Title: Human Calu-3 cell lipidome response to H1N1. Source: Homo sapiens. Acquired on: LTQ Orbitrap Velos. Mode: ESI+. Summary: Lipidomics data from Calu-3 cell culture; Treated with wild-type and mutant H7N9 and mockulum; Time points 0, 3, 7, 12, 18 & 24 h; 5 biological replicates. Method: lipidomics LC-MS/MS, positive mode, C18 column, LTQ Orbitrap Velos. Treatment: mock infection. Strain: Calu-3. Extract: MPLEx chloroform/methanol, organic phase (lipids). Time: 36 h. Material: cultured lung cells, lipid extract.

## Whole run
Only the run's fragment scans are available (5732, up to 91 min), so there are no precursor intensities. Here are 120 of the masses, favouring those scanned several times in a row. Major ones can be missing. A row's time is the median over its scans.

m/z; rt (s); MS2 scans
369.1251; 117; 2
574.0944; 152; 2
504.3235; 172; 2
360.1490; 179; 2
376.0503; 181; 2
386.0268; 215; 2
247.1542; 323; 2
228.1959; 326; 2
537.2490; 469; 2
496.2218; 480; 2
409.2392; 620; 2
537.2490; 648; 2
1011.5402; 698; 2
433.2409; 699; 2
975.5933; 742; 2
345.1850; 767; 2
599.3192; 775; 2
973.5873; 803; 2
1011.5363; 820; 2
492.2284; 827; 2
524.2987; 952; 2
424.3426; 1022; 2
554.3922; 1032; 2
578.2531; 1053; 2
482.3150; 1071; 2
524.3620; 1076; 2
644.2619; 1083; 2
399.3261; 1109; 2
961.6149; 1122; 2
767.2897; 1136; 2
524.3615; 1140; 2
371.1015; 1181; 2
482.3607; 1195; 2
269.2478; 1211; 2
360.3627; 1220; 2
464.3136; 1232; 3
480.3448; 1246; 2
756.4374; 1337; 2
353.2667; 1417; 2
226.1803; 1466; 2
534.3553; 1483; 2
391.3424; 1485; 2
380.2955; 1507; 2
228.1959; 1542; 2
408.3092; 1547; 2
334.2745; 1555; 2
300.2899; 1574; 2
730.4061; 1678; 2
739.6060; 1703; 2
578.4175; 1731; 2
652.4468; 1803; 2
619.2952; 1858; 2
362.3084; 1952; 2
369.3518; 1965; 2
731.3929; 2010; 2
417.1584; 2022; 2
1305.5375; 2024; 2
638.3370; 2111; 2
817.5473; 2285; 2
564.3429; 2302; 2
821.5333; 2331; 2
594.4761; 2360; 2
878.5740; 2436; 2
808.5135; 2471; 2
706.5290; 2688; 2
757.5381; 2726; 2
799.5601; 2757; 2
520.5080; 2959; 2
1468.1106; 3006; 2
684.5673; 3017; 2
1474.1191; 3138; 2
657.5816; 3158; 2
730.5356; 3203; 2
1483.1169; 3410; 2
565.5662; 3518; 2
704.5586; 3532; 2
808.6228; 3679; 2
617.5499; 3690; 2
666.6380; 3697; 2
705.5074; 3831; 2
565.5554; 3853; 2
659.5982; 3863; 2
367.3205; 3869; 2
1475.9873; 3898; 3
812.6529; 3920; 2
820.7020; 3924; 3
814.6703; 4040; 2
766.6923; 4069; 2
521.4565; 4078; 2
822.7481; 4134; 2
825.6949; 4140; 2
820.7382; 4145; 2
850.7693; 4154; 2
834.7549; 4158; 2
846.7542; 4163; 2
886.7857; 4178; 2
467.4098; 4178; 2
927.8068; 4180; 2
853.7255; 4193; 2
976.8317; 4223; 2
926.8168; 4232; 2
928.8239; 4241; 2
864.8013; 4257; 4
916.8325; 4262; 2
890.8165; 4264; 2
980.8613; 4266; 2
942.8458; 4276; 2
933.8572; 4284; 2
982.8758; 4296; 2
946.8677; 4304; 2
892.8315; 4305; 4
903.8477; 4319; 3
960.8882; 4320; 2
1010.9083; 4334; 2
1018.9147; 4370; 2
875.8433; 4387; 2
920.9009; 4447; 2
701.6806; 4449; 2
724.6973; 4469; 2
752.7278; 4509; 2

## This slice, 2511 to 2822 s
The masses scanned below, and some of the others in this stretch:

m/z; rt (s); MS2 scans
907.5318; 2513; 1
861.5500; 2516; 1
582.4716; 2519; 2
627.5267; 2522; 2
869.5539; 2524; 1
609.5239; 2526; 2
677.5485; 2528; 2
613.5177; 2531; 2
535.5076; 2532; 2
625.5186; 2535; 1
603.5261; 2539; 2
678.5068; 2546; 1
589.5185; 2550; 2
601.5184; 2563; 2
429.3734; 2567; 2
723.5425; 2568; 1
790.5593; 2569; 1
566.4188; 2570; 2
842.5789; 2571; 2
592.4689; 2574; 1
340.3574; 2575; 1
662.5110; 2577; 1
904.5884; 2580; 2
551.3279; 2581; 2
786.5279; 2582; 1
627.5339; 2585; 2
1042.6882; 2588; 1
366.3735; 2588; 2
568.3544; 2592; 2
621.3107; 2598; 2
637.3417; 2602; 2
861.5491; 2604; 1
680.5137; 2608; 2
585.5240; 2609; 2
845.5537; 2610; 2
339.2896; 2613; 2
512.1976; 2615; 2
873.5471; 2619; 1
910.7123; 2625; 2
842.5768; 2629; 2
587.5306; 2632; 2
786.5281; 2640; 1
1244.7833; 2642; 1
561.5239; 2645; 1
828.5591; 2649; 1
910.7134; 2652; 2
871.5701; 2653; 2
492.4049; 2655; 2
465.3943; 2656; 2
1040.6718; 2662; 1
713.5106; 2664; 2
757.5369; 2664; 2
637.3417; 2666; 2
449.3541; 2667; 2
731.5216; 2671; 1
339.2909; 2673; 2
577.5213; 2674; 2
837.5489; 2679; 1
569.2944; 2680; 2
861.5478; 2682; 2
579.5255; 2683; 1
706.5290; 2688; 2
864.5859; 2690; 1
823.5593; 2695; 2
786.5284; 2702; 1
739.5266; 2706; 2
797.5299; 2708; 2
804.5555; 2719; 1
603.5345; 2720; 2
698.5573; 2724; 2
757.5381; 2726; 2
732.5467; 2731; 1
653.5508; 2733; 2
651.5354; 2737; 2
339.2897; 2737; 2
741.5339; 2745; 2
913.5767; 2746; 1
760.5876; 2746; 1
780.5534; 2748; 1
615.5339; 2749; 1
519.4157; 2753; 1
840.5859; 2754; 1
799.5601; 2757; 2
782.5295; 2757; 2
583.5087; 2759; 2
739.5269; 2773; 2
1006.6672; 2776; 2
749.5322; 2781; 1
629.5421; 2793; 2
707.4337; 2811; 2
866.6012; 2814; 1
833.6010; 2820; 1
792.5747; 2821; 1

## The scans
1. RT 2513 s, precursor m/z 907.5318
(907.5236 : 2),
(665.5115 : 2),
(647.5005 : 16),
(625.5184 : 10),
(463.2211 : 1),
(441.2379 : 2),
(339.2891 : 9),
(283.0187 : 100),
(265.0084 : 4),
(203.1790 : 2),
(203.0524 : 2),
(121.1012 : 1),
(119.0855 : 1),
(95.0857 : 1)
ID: Likely formula C47H81O13P ([M+Na]+, ion C47H81NaO13P+). Class: Glycerophospholipids.
Assigned peaks:
  283.0187 = C6H13NaO9P+
  339.2891 = C21H39O3+
  907.5236 = C47H81NaO13P+ (precursor)

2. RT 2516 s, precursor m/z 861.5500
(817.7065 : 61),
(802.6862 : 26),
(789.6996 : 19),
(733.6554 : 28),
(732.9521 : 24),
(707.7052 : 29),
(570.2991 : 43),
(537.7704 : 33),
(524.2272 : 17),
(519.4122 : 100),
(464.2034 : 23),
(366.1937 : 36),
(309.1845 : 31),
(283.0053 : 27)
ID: Ion formula probably C45H82O13P+. Another ion of the same compound would help confirm this.

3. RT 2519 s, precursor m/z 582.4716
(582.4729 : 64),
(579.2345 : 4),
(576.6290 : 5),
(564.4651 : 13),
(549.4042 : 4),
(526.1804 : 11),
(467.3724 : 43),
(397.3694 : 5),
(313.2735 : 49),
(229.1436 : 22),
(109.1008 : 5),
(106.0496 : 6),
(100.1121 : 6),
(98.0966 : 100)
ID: Tentative formulas, best first: C34H64NO6+ 0.60. Under C34H64NO6+: peaks explained: 467.3724 C28H51O5+, 397.3694 C25H49O3+, 313.2735 C19H37O3+, 229.1436 C12H21O4+, 109.1008 C8H13+.

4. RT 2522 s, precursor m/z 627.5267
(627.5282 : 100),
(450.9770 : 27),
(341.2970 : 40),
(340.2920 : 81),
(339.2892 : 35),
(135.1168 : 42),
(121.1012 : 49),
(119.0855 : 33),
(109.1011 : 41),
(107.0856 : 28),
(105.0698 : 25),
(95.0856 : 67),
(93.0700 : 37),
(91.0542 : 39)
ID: Ion formula probably C41H69O4+. The selected precursor is its M+2 isotope peak.

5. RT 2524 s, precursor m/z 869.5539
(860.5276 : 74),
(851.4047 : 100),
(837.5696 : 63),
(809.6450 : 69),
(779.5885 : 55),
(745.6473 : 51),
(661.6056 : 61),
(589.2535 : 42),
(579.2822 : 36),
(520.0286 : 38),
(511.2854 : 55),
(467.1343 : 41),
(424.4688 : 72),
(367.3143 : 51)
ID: Ion formula probably C47H82O12P+.

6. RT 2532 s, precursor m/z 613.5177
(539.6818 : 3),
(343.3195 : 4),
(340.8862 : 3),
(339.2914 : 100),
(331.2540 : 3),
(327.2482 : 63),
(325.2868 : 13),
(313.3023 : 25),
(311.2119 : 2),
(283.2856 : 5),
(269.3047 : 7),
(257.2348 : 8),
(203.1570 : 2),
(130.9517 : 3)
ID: The ion is C40H69O4+. This scan alone may not settle the call.

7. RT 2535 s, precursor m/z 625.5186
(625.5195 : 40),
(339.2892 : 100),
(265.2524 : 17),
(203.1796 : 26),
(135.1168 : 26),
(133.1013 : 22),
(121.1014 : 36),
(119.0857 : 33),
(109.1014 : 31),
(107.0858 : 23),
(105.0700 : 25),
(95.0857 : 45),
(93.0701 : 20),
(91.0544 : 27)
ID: Likely formula C41H70O5 ([M+H-H2O]+, ion C41H69O4+). Class: Glycerolipids.
Assigned peaks:
  91.0544 = C7H7+
  93.0701 = C7H9+
  95.0857 = C7H11+
  105.0700 = C8H9+
  107.0858 = C8H11+
  109.1014 = C8H13+
  119.0857 = C9H11+
  121.1014 = C9H13+
  133.1013 = C10H13+
  135.1168 = C10H15+
  203.1796 = C15H23+
  265.2524 = C18H33O+
  339.2892 = C21H39O3+
  625.5195 = C41H69O4+ (precursor)

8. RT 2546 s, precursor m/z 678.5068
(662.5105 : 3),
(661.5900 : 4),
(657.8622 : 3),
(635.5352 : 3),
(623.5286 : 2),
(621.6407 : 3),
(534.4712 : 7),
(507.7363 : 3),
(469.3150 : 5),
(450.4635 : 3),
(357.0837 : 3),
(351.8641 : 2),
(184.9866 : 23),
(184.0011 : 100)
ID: The ion is C36H73NO8P+. Class: Glycerophospholipids.
Assigned peaks:
  184.0011 = C3H7NO6P+
  184.9866 = C6H4NO4P+•

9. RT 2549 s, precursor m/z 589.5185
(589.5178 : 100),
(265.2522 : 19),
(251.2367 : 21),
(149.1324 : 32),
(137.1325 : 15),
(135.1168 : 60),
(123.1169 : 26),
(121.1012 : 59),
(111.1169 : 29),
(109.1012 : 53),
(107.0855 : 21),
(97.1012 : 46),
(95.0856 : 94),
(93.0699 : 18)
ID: The ion is C38H69O4+. Class: Glycerolipids.
Assigned peaks:
  93.0699 = C7H9+
  95.0856 = C7H11+
  97.1012 = C7H13+
  107.0855 = C8H11+
  109.1012 = C8H13+
  111.1169 = C8H15+
  121.1012 = C9H13+
  123.1169 = C9H15+
  135.1168 = C10H15+
  137.1325 = C10H17+
  149.1324 = C11H17+
  251.2367 = C17H31O+
  265.2522 = C18H33O+
  589.5178 = C38H69O4+ (precursor)

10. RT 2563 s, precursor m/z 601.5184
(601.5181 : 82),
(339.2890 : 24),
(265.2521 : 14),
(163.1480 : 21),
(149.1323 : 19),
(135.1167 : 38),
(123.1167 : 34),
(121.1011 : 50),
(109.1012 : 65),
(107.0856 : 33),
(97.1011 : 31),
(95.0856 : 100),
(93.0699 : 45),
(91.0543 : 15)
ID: Likely formula C39H70O5 ([M+H-H2O]+, ion C39H69O4+). Class: Glycerolipids.
Assigned peaks:
  91.0543 = C7H7+
  93.0699 = C7H9+
  95.0856 = C7H11+
  97.1011 = C7H13+
  107.0856 = C8H11+
  109.1012 = C8H13+
  121.1011 = C9H13+
  123.1167 = C9H15+
  135.1167 = C10H15+
  149.1323 = C11H17+
  163.1480 = C12H19+
  265.2521 = C18H33O+
  339.2890 = C21H39O3+
  601.5181 = C39H69O4+ (precursor)

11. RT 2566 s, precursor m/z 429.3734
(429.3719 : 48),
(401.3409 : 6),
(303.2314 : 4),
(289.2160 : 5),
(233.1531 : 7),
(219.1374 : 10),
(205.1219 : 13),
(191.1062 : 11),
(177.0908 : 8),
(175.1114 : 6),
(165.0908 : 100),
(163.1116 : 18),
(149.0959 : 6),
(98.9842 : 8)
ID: The ion is C29H49O2+. Class: Prenol lipids.
Assigned peaks:
  149.0959 = C10H13O+
  163.1116 = C11H15O+
  165.0908 = C10H13O2+
  175.1114 = C12H15O+
  177.0908 = C11H13O2+
  191.1062 = C12H15O2+
  205.1219 = C13H17O2+
  219.1374 = C14H19O2+
  233.1531 = C15H21O2+
  289.2160 = C19H29O2+
  303.2314 = C20H31O2+
  401.3409 = C27H45O2+
  429.3719 = C29H49O2+ (precursor)

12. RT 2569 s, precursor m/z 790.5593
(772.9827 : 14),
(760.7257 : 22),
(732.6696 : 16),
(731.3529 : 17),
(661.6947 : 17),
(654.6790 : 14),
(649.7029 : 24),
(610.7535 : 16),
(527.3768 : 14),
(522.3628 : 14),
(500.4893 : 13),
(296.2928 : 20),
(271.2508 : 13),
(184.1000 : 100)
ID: Ion formula probably C42H81NO10P+. This scan alone may not settle the call.

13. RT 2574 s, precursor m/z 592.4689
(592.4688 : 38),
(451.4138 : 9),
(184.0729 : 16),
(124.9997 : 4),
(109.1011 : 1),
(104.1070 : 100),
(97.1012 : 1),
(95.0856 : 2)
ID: [M+H]+ of LPC O-24:1, C32H66NO6P.
Assigned peaks:
  104.1070 = C5H14NO+
  184.0729 = C5H15NO4P+
  451.4138 = C29H55O3+
  592.4688 = C32H67NO6P+ (precursor)

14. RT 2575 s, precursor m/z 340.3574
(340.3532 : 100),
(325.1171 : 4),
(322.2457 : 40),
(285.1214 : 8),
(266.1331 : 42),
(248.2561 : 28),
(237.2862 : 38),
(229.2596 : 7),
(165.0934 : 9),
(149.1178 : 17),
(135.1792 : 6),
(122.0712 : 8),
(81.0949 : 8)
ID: By mass alone: 122.0712 C6H8N3+.

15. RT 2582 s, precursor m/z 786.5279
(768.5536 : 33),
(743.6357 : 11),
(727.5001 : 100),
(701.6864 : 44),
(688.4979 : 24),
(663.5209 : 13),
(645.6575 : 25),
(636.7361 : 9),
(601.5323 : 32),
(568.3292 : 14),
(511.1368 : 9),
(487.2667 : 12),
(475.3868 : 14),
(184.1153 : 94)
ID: Ion formula probably C42H77NO10P+. This scan alone may not settle the call. Some main peaks are unassigned, so the spectrum may be mixed.

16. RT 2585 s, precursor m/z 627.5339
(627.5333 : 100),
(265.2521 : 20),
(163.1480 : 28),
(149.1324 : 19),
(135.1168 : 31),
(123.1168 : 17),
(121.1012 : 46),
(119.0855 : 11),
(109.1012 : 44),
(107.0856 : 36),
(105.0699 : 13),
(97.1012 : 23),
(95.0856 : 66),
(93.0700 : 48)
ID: Likely formula C41H72O5 ([M+H-H2O]+, ion C41H71O4+). Class: Glycerolipids.
Assigned peaks:
  93.0700 = C7H9+
  95.0856 = C7H11+
  97.1012 = C7H13+
  105.0699 = C8H9+
  107.0856 = C8H11+
  109.1012 = C8H13+
  119.0855 = C9H11+
  121.1012 = C9H13+
  123.1168 = C9H15+
  135.1168 = C10H15+
  149.1324 = C11H17+
  163.1480 = C12H19+
  265.2521 = C18H33O+
  627.5333 = C41H71O4+ (precursor)

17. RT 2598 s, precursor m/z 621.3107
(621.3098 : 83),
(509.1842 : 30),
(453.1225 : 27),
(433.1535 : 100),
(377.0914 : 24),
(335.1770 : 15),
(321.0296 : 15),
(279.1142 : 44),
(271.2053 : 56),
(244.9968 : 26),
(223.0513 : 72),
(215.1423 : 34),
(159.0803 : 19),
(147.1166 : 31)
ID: Likely formula C33H50O7P2 ([M+H]+, ion C33H51O7P2+). Class: Benzene and substituted derivatives.
Assigned peaks:
  147.1166 = C11H15+
  159.0803 = C11H11O+
  215.1423 = C15H19O+
  223.0513 = C11H12O3P+
  244.9968 = C5H11O7P2+
  271.2053 = C19H27O+
  279.1142 = C15H20O3P+
  335.1770 = C19H28O3P+
  377.0914 = C15H23O7P2+
  433.1535 = C19H31O7P2+
  453.1225 = C21H27O7P2+
  509.1842 = C25H35O7P2+
  621.3098 = C33H51O7P2+ (precursor)

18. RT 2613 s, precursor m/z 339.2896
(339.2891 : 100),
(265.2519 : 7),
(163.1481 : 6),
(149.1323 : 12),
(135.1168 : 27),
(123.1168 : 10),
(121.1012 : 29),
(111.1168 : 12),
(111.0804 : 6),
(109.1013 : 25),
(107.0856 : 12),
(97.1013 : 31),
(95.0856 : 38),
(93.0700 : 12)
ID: The ion is C21H39O3+.
Assigned peaks:
  93.0700 = C7H9+
  95.0856 = C7H11+
  97.1013 = C7H13+
  107.0856 = C8H11+
  109.1013 = C8H13+
  111.0804 = C7H11O+
  111.1168 = C8H15+
  121.1012 = C9H13+
  123.1168 = C9H15+
  135.1168 = C10H15+
  149.1323 = C11H17+
  163.1481 = C12H19+
  265.2519 = C18H33O+
  339.2891 = C21H39O3+ (precursor)

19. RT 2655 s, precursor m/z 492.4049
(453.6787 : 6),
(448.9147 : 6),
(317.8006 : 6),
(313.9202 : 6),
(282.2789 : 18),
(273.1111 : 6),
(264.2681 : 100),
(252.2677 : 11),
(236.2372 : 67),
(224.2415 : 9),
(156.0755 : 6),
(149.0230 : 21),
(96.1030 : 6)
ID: Ion formula probably C30H54NO4+.
Assigned peaks:
  149.0230 = C8H5O3+
  236.2372 = C16H30N+
  252.2677 = C17H34N+
  264.2681 = C18H34N+
  282.2789 = C18H36NO+

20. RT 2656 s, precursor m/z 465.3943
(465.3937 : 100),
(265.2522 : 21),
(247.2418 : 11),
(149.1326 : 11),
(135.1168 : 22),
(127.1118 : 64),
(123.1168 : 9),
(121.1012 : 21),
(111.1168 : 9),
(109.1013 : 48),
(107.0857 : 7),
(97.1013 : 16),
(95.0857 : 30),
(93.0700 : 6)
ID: Likely formula C29H54O5 ([M+H-H2O]+, ion C29H53O4+). Class: Glycerolipids.
Assigned peaks:
  93.0700 = C7H9+
  95.0857 = C7H11+
  97.1013 = C7H13+
  107.0857 = C8H11+
  109.1013 = C8H13+
  111.1168 = C8H15+
  121.1012 = C9H13+
  123.1168 = C9H15+
  127.1118 = C8H15O+
  135.1168 = C10H15+
  149.1326 = C11H17+
  247.2418 = C18H31+
  265.2522 = C18H33O+
  465.3937 = C29H53O4+ (precursor)

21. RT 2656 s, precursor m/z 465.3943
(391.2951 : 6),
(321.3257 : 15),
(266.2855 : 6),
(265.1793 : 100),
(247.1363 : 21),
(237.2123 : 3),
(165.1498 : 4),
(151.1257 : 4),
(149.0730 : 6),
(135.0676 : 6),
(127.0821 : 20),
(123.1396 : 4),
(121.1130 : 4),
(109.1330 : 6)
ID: Likely formula C29H54O5 ([M+H-H2O]+, ion C29H53O4+). Class: Glycerolipids. This scan alone may not settle the call.
Assigned peaks:
  265.1793 = C16H25O3+

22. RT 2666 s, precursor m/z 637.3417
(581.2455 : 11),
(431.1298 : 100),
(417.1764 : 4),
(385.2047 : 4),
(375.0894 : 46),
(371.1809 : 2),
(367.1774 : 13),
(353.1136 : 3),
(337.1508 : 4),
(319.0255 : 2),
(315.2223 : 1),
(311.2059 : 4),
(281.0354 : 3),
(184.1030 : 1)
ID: Formula only (level 4): C36H41FN8O2, [M+H]+.
Assigned peaks:
  367.1774 = C18H20FN8+
  385.2047 = C21H26FN4O2+
  431.1298 = C29H18FNO2+•

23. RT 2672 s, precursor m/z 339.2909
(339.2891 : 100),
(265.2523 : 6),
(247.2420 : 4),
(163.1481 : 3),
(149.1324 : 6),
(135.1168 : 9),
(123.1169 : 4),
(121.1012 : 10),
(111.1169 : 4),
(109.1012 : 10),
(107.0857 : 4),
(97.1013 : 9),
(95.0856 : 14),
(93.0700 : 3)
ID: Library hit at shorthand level: MG 18:1 | C21H40O4 | [M+H-H2O]+. The chain is known only by its carbons and double bonds. Compound class: monoacylglycerol.
Assigned peaks:
  93.0700 = C7H9+
  95.0856 = C7H11+
  97.1013 = C7H13+
  107.0857 = C8H11+
  109.1012 = C8H13+
  111.1169 = C8H15+
  121.1012 = C9H13+
  123.1169 = C9H15+
  135.1168 = C10H15+
  149.1324 = C11H17+
  163.1481 = C12H19+
  247.2420 = C18H31+
  265.2523 = C18H33O+
  339.2891 = C21H39O3+ (precursor)

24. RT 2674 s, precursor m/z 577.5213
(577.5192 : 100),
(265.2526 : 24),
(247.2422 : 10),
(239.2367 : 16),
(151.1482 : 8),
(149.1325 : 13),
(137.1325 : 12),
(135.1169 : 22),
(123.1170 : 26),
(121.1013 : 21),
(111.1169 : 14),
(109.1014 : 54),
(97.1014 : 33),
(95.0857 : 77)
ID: The ion is C37H69O4+. Class: Glycerolipids.
Assigned peaks:
  95.0857 = C7H11+
  97.1014 = C7H13+
  109.1014 = C8H13+
  111.1169 = C8H15+
  121.1013 = C9H13+
  123.1170 = C9H15+
  135.1169 = C10H15+
  137.1325 = C10H17+
  149.1325 = C11H17+
  151.1482 = C11H19+
  239.2367 = C16H31O+
  247.2422 = C18H31+
  265.2526 = C18H33O+
  577.5192 = C37H69O4+ (precursor)

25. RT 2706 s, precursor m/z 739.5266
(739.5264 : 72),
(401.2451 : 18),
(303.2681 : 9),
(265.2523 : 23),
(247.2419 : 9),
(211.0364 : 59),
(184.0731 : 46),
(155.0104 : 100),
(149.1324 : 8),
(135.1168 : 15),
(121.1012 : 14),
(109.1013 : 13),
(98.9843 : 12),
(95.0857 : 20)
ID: Tentative formulas, best first: C42H76O8P+ 0.63. If right, neutral C42H75O8P, [M+H]+. Under C42H76O8P+: peaks explained: 401.2451 C21H38O5P+, 303.2681 C21H35O+, 265.2523 C18H33O+, 247.2419 C18H31+, 211.0364 C6H12O6P+, 155.0104 C3H8O5P+, 149.1324 C11H17+, 135.1168 C10H15+, 121.1012 C9H13+, 109.1013 C8H13+, 98.9843 H4O4P+, 95.0857 C7H11+.

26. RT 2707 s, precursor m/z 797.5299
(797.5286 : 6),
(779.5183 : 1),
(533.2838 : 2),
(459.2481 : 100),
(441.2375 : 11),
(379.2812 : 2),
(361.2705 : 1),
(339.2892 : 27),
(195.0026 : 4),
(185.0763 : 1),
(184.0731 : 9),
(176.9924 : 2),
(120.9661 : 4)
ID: Likely formula C42H79O10P ([M+Na]+, ion C42H79NaO10P+). Class: Glycerophospholipids.
Assigned peaks:
  339.2892 = C21H39O3+
  441.2375 = C21H39NaO6P+
  459.2481 = C21H41NaO7P+
  797.5286 = C42H79NaO10P+ (precursor)

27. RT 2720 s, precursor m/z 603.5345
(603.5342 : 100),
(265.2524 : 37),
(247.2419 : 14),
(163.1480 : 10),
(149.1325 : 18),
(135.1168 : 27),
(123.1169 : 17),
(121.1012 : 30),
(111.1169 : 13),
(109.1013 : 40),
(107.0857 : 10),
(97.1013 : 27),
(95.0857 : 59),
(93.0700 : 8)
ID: Likely formula C39H72O5 ([M+H-H2O]+, ion C39H71O4+). Class: Glycerolipids.
Assigned peaks:
  93.0700 = C7H9+
  95.0857 = C7H11+
  97.1013 = C7H13+
  107.0857 = C8H11+
  109.1013 = C8H13+
  111.1169 = C8H15+
  121.1012 = C9H13+
  123.1169 = C9H15+
  135.1168 = C10H15+
  149.1325 = C11H17+
  163.1480 = C12H19+
  247.2419 = C18H31+
  265.2524 = C18H33O+
  603.5342 = C39H71O4+ (precursor)

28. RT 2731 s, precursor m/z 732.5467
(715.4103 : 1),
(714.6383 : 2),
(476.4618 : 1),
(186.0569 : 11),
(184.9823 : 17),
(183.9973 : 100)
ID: Ion formula probably C40H77NO8P+. The selected precursor is its M+2 isotope peak.

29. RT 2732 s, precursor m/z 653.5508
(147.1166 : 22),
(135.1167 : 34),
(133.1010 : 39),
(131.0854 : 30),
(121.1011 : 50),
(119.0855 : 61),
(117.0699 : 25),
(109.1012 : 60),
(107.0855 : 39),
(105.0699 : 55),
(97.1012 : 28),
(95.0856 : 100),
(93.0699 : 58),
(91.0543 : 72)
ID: The ion is C43H73O4+. Class: Glycerolipids.
Assigned peaks:
  91.0543 = C7H7+
  93.0699 = C7H9+
  95.0856 = C7H11+
  97.1012 = C7H13+
  105.0699 = C8H9+
  107.0855 = C8H11+
  109.1012 = C8H13+
  117.0699 = C9H9+
  119.0855 = C9H11+
  121.1011 = C9H13+
  131.0854 = C10H11+
  133.1010 = C10H13+
  135.1167 = C10H15+
  147.1166 = C11H15+

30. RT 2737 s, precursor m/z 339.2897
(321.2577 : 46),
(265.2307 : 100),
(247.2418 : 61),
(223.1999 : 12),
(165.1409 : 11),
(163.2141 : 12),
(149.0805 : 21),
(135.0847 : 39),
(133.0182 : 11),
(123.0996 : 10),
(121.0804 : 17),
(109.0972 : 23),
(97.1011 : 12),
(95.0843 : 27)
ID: Ion formula probably C21H39O3+.

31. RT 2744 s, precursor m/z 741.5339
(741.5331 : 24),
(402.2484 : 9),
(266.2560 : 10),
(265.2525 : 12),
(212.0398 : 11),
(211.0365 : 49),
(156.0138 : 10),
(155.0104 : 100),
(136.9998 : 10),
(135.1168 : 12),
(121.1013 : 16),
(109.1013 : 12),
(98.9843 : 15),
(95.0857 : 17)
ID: By mass alone: 135.1168 C10H15+, 121.1013 C9H13+, 109.1013 C8H13+, 95.0857 C7H11+.

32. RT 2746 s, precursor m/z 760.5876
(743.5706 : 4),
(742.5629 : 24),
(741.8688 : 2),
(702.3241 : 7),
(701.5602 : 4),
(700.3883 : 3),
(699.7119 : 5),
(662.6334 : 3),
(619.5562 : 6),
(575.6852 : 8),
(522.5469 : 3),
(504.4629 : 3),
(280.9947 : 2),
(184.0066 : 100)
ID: Ion formula probably C42H83NO8P+. This scan alone may not settle the call.

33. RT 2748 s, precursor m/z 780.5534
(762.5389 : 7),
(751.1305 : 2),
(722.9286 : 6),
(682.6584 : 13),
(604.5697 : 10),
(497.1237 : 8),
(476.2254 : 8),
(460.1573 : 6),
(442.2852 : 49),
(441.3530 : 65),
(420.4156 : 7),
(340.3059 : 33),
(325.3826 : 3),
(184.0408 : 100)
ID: Ion formula probably C44H79NO8P+.

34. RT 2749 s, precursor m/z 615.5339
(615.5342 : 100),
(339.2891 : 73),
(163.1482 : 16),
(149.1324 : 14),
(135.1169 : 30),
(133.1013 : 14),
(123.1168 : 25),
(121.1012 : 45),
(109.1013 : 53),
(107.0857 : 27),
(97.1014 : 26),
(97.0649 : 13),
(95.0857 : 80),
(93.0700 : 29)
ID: Likely formula C40H72O5 ([M+H-H2O]+, ion C40H71O4+).
Assigned peaks:
  93.0700 = C7H9+
  95.0857 = C7H11+
  97.0649 = C6H9O+
  97.1014 = C7H13+
  107.0857 = C8H11+
  109.1013 = C8H13+
  121.1012 = C9H13+
  123.1168 = C9H15+
  133.1013 = C10H13+
  135.1169 = C10H15+
  149.1324 = C11H17+
  163.1482 = C12H19+
  339.2891 = C21H39O3+
  615.5342 = C40H71O4+ (precursor)

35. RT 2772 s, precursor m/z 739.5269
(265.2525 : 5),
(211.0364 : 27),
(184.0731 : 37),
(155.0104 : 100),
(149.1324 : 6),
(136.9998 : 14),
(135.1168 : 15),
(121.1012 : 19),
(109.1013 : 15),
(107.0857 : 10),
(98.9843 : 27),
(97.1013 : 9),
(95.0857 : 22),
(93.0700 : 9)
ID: Tentative formulas, best first: C42H76O8P+ 0.66. If right, neutral C42H75O8P, [M+H]+. Under C42H76O8P+: fragment formulas: 265.2525 C18H33O+, 211.0364 C6H12O6P+, 155.0104 C3H8O5P+, 149.1324 C11H17+, 136.9998 C3H6O4P+, 135.1168 C10H15+, 121.1012 C9H13+, 109.1013 C8H13+, 107.0857 C8H11+, 98.9843 H4O4P+, 97.1013 C7H13+, 95.0857 C7H11+, 93.0700 C7H9+.

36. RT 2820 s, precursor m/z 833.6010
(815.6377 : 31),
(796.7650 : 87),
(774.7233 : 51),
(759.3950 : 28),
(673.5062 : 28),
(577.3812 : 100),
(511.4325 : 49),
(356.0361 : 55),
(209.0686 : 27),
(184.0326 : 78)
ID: Ion formula probably C44H86N2O10P+. Another ion of the same compound would help confirm this.

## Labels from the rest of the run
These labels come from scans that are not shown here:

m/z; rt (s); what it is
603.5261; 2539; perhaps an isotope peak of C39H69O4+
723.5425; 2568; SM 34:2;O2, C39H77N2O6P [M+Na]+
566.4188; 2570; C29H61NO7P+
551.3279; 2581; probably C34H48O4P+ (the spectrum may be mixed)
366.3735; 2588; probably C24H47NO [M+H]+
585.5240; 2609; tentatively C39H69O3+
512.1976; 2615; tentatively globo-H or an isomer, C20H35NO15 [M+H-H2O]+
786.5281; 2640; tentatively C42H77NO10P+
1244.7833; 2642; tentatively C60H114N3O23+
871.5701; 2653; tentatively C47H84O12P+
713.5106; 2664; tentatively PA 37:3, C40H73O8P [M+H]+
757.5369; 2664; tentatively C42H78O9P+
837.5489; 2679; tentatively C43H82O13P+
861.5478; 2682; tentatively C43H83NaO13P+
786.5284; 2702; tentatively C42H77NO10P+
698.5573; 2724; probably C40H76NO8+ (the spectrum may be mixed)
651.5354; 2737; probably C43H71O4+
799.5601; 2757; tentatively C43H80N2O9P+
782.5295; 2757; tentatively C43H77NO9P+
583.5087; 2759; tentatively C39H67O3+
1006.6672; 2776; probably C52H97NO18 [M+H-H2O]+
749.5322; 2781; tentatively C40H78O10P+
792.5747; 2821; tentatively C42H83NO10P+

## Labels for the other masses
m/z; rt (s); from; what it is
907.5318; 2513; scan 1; probably C47H81O13P [M+Na]+
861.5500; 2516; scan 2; tentatively C45H82O13P+
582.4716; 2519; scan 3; no label
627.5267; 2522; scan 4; perhaps an isotope peak of C41H69O4+
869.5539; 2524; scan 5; tentatively C47H82O12P+
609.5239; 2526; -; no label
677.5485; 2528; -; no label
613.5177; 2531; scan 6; probably C40H69O4+
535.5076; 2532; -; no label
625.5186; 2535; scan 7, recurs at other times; probably C41H70O5 [M+H-H2O]+ (perhaps background, or a peak's tail)
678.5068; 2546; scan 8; C36H73NO8P+
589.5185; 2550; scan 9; C38H69O4+
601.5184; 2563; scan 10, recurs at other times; probably C39H70O5 [M+H-H2O]+ (perhaps background, or a peak's tail)
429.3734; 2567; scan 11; C29H49O2+
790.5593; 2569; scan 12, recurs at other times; tentatively C42H81NO10P+ (perhaps background, or a peak's tail)
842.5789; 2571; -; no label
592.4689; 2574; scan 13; LPC O-24:1, C32H66NO6P [M+H]+
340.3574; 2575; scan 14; no label
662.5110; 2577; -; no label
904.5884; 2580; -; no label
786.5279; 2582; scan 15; tentatively C42H77NO10P+ (the spectrum may be mixed)
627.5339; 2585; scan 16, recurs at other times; probably C41H72O5 [M+H-H2O]+ (perhaps background, or a peak's tail)
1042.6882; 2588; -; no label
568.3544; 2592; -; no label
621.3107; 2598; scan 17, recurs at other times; probably C33H50O7P2 [M+H]+ (perhaps background, or a peak's tail)
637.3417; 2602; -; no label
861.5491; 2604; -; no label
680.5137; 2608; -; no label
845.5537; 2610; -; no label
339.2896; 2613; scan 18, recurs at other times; C21H39O3+ (perhaps background, or a peak's tail)
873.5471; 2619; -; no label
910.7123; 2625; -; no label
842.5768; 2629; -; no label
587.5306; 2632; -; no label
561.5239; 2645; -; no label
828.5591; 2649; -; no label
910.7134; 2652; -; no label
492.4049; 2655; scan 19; tentatively C30H54NO4+
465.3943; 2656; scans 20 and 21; probably C29H54O5 [M+H-H2O]+
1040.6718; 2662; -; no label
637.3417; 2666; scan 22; probably C36H41FN8O2 [M+H]+
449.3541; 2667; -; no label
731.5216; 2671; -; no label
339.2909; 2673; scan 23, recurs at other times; putatively MG 18:1, C21H40O4 [M+H-H2O]+ (perhaps background, or a peak's tail)
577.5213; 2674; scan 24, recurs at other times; C37H69O4+ (perhaps background, or a peak's tail)
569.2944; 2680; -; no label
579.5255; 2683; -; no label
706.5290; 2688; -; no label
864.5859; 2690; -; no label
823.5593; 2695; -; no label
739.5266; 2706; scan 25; no label
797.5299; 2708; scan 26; probably C42H79O10P [M+Na]+
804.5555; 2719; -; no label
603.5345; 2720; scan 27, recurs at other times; probably C39H72O5 [M+H-H2O]+ (perhaps background, or a peak's tail)
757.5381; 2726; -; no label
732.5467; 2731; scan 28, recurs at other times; perhaps an isotope peak of C40H77NO8P+ (perhaps background, or a peak's tail)
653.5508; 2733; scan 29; C43H73O4+
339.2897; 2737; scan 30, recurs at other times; tentatively C21H39O3+ (perhaps background, or a peak's tail)
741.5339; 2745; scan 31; no label
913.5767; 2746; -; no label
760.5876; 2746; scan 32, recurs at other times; tentatively C42H83NO8P+ (perhaps background, or a peak's tail)
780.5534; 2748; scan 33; tentatively C44H79NO8P+
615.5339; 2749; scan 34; probably C40H72O5 [M+H-H2O]+
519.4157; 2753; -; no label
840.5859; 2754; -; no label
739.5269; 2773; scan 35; no label
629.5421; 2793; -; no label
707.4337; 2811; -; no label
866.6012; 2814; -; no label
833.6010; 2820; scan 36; tentatively C44H86N2O10P+